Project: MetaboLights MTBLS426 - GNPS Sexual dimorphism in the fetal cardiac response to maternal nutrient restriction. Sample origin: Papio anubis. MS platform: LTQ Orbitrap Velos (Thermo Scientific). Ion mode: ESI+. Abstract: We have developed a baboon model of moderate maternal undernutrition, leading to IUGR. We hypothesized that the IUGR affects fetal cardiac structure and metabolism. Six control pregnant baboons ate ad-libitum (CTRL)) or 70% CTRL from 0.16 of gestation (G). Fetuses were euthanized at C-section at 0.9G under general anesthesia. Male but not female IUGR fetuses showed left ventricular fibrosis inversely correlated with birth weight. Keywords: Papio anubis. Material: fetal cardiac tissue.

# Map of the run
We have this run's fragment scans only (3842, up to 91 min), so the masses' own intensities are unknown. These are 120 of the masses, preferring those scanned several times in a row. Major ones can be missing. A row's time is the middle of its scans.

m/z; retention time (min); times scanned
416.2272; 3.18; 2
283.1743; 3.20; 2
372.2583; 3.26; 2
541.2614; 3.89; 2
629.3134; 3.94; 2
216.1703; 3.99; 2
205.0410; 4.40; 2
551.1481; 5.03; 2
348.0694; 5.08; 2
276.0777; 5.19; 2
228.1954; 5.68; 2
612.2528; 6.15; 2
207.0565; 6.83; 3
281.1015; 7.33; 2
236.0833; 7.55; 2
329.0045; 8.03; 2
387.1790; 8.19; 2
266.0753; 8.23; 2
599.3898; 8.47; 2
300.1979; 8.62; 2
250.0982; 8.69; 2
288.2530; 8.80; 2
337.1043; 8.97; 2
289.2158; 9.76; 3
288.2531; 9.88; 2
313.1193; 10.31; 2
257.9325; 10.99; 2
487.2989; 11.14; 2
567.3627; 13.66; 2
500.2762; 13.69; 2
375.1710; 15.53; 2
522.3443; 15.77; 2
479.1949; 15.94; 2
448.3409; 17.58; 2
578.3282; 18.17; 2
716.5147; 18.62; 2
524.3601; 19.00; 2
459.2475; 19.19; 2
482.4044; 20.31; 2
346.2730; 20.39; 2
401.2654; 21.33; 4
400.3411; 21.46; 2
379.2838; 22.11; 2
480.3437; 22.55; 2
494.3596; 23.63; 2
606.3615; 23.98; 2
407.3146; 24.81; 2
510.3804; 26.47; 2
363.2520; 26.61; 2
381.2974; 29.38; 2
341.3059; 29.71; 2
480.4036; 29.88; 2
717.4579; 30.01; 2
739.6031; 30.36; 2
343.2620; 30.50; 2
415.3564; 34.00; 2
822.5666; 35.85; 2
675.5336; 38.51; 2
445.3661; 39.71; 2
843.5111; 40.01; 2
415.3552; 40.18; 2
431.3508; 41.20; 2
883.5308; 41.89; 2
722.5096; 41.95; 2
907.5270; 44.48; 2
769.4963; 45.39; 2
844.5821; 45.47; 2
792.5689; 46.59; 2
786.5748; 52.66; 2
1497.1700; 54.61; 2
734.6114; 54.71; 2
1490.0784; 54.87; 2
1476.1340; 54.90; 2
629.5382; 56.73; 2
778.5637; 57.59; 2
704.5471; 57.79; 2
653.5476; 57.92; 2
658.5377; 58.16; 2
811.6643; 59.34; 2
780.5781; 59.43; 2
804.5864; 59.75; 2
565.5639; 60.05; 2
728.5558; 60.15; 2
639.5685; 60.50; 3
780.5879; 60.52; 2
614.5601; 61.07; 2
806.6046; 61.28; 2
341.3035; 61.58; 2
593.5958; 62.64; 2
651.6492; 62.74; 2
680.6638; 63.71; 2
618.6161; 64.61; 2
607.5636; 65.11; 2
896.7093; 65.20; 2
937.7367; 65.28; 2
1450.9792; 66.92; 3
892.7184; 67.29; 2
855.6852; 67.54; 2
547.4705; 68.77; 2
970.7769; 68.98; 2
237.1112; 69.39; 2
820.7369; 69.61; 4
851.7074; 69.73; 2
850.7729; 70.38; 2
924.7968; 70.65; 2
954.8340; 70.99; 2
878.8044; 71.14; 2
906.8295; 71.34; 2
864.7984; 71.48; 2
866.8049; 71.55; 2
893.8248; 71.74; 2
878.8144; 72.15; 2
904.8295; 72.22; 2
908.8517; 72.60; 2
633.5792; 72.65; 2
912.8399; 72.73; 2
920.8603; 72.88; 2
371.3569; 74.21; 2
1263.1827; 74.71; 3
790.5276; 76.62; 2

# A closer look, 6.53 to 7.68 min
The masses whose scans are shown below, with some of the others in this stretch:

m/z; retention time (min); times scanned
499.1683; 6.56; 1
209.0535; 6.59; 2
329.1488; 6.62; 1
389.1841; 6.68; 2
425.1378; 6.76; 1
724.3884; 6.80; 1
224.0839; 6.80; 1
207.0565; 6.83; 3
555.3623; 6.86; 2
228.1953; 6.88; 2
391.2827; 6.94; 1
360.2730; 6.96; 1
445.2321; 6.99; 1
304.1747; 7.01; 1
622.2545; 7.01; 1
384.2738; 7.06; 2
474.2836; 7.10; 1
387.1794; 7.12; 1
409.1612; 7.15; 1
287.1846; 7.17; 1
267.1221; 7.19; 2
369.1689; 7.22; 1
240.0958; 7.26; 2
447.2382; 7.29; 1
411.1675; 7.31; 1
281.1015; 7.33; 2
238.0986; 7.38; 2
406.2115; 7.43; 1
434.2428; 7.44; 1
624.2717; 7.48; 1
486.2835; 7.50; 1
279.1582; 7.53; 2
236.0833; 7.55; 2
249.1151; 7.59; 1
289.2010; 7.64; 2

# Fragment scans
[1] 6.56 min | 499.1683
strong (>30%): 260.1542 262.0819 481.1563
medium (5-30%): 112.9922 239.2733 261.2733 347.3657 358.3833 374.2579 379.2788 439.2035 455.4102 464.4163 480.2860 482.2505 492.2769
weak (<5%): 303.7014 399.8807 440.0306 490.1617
Formula candidates: C29H27N2O4S+, score 0.14.

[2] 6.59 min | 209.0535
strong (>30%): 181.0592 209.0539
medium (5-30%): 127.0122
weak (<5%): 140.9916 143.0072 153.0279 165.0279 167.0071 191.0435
Formula only (level 4): ion C9H12ClF2O+; adduct uncertain.
Assigned peaks: 209.0539 precursor; 191.0435 C9H10ClF2+; 181.0592 C8H12ClF2+; 167.0071 C6H6ClF2O+; 165.0279 C7H8ClF2+; 153.0279 C6H8ClF2+; 143.0072 C4H6ClF2O+; 140.9916 C4H4ClF2O+; 127.0122 C4H6ClF2+

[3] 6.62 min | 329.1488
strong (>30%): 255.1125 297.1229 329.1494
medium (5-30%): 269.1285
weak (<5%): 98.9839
C18H21N2O4+; most likely C18H20N2O4 as [M+H]+. No structure assigned.
Structure candidates for C18H20N2O4 [M+H]+, most likely first: 0.04 C=CC1=C(C)C(=O)NC1=Cc1[nH]c(C=O)c(CCC(=O)OC)c1C; 0.04 CCC1=C2CCc3c([nH]c(C=O)c3CCC(=O)OC)C=C2NC1=O; 0.04 C=CC1=C(C)C(=Cc2[nH]c(C=O)c(CCC(=O)OC)c2C)NC1=O; 0.88 none of these
Assigned peaks: 329.1494 precursor; 297.1229 C17H17N2O3+; 269.1285 C16H17N2O2+; 255.1125 C15H15N2O2+

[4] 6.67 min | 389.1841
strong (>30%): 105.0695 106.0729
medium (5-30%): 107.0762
By mass alone: 105.0695 C8H9+. Formula candidates: C24H25N2O3+, score 0.53. Top candidate: [M+H]+ of C24H24N2O3.

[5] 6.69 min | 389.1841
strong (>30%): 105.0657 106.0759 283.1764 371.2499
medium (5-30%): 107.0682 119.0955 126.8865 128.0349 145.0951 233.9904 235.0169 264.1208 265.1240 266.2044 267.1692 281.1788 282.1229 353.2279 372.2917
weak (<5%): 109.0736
By mass alone: 128.0349 C5H6NO3+, 105.0657 C3H9N2O2+.

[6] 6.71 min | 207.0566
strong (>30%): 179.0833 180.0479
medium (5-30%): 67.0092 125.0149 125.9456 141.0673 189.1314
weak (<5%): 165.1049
The ion is C12H12ClO+. This scan alone may not settle the call. Some main peaks are unassigned, so the spectrum may be mixed.

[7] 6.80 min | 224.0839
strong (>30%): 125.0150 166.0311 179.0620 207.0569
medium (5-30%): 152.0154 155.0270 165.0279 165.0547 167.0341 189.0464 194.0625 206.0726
[M+H]+ of C12H14ClNO: Norketamine, NC1(c2ccccc2Cl)CCCCC1=O, or an isomer much like it. Class: Benzene and substituted derivatives.
Structure candidates for C12H14ClNO [M+H]+, most likely first: 0.48 Norketamine, NC1(c2ccccc2Cl)CCCCC1=O; 0.52 none of these
Assigned peaks: 207.0569 C12H12ClO+; 206.0726 C12H13ClN+; 189.0464 C12H10Cl+; 179.0620 C11H12Cl+; 125.0150 C7H6Cl+

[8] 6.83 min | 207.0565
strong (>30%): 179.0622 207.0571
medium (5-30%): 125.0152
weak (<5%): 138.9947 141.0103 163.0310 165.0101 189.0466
The ion is C12H12ClO+.
Structure candidates, most likely first: 0.22 2-(2-chlorophenyl)-2-hydroxycyclohexan-1-one, O=C1CCCCC1(O)c1ccccc1Cl as [M+H-H2O]+; 0.04 2-(4-chlorophenyl)cyclohex-2-en-1-one, O=C1CCCC=C1c1ccc(Cl)cc1 as [M+H]+; 0.04 2-[(2-chlorophenyl)methylidene]cyclopentan-1-one, O=C1CCCC1=Cc1ccccc1Cl as [M+H]+; 0.70 none of these
Assigned peaks: 207.0571 precursor; 189.0466 C12H10Cl+; 179.0622 C11H12Cl+; 165.0101 C9H6ClO+; 163.0310 C10H8Cl+; 141.0103 C7H6ClO+; 138.9947 C7H4ClO+; 125.0152 C7H6Cl+

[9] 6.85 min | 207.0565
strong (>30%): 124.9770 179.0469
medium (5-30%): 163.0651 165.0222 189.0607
The ion is C12H12ClO+. This scan alone may not settle the call. Some main peaks are unassigned, so the spectrum may be mixed.

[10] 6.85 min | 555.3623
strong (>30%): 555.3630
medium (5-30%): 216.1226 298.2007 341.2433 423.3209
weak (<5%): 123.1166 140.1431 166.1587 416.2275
Precursor loses C5H8O4 to 423.3209. Formula candidates: C29H51N2O8+, score 0.51. If C29H51N2O8+: fragments: 423.3209 C24H43N2O4+, 416.2275 C20H34NO8+, 341.2433 C18H33N2O4+, 298.2007 C16H28NO4+, 216.1226 C10H18NO4+, 166.1587 C11H20N+, 140.1431 C9H18N+, 123.1166 C9H15+.

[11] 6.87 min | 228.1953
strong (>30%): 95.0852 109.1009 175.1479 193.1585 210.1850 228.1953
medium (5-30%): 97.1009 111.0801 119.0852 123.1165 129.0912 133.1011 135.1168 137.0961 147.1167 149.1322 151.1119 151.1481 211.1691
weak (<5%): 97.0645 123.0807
The ion is C13H26NO2+. Class: Fatty Acyls.
Assigned peaks: 228.1953 precursor; 211.1691 C13H23O2+; 210.1850 C13H24NO+; 193.1585 C13H21O+; 175.1479 C13H19+; 151.1481 C11H19+; 151.1119 C10H15O+; 149.1322 C11H17+; 147.1167 C11H15+; 135.1168 C10H15+; 133.1011 C10H13+; 129.0912 C7H13O2+; 123.1165 C9H15+; 123.0807 C8H11O+; 119.0852 C9H11+; 111.0801 C7H11O+; 109.1009 C8H13+; 97.1009 C7H13+; 97.0645 C6H9O+; 95.0852 C7H11+

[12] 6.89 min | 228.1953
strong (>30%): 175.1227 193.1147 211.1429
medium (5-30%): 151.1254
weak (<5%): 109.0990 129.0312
Ion formula probably C13H26NO2+. This scan alone may not settle the call. Some main peaks are unassigned, so the spectrum may be mixed.

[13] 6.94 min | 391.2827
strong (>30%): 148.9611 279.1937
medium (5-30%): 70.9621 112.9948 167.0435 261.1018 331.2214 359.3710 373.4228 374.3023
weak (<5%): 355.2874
Ion formula probably C24H39O4+. Some main peaks are unassigned, so the spectrum may be mixed.

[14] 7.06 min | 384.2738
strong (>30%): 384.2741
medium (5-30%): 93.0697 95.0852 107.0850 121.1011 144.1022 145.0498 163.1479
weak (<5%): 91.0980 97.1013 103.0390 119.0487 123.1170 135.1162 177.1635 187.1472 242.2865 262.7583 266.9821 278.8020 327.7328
By mass alone: 163.1479 C12H19+, 144.1022 C7H14NO2+, 135.1162 C10H15+, 123.1170 C9H15+, 121.1011 C9H13+, 107.0850 C8H11+, 103.0390 C4H7O3+, 97.1013 C7H13+, 95.0852 C7H11+, 93.0697 C7H9+.

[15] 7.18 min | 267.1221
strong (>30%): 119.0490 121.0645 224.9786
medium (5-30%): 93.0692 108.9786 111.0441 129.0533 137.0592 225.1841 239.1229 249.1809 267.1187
Ion formula probably C14H19O5+.
Assigned peaks: 137.0592 C8H9O2+; 121.0645 C8H9O+; 119.0490 C8H7O+; 111.0441 C6H7O2+; 93.0692 C7H9+

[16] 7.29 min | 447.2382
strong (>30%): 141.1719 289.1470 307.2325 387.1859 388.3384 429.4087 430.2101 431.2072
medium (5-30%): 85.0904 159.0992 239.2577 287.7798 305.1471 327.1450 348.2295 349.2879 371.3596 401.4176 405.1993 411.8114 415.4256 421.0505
Ion formula probably C26H31N4O3+. Some main peaks are unassigned, so the spectrum may be mixed.

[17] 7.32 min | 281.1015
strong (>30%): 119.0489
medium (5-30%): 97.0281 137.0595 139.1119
The ion is C14H17O6+.
Assigned peaks: 137.0595 C8H9O2+; 119.0489 C8H7O+; 97.0281 C5H5O2+

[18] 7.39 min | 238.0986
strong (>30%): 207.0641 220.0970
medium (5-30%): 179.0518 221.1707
The ion is C13H17ClNO+. This scan alone may not settle the call. Some main peaks are unassigned, so the spectrum may be mixed.

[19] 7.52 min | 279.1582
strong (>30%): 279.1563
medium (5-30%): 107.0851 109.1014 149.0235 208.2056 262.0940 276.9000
C16H23O4+; most likely C16H22O4 as [M+H]+. No structure assigned. Class: Benzene and substituted derivatives.
Assigned peaks: 279.1563 precursor; 149.0235 C8H5O3+; 109.1014 C8H13+; 107.0851 C8H11+

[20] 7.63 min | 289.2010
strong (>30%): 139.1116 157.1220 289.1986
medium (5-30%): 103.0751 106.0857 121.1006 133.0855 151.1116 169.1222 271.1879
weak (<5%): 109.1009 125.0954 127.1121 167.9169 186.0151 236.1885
The ion is C15H29O5+.
Assigned peaks: 289.1986 precursor; 169.1222 C10H17O2+; 157.1220 C9H17O2+; 151.1116 C10H15O+; 139.1116 C9H15O+; 133.0855 C6H13O3+; 127.1121 C8H15O+; 125.0954 C8H13O+; 121.1006 C9H13+; 109.1009 C8H13+; 103.0751 C5H11O2+

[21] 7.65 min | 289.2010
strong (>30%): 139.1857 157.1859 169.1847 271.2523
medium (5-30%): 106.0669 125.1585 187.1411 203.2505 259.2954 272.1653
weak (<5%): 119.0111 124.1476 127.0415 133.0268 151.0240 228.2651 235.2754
The ion is C15H29O5+. This scan alone may not settle the call. Some main peaks are unassigned, so the spectrum may be mixed.

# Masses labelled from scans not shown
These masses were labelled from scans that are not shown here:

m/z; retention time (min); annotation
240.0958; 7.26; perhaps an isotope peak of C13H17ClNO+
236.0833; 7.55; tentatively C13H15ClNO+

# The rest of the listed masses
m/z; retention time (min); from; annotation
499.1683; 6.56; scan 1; unknown
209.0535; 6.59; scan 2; C9H12ClF2O+
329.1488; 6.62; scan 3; probably C18H20N2O4 [M+H]+
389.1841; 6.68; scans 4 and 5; unknown
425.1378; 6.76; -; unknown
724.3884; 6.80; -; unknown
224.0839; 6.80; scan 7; Norketamine or an isomer, C12H14ClNO [M+H]+
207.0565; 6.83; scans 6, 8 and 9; probably C12H12ClO+ (the spectrum may be mixed)
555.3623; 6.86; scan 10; unknown
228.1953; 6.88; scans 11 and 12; C13H26NO2+
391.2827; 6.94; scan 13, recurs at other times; tentatively C24H39O4+ (the spectrum may be mixed) (perhaps background, or a peak's tail)
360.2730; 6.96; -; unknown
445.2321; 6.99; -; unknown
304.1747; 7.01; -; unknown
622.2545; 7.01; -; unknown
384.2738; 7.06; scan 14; unknown
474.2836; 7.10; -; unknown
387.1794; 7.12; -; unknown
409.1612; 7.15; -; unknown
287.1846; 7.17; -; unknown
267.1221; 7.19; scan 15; tentatively C14H19O5+
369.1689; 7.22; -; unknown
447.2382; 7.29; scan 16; tentatively C26H31N4O3+ (the spectrum may be mixed)
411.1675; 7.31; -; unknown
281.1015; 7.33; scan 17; C14H17O6+
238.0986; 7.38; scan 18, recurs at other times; probably C13H17ClNO+ (the spectrum may be mixed) (perhaps background, or a peak's tail)
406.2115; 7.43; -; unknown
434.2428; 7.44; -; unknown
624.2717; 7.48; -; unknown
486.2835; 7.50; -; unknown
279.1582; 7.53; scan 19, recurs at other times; probably C16H22O4 [M+H]+ (perhaps background, or a peak's tail)
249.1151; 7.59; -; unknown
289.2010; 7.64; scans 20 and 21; C15H29O5+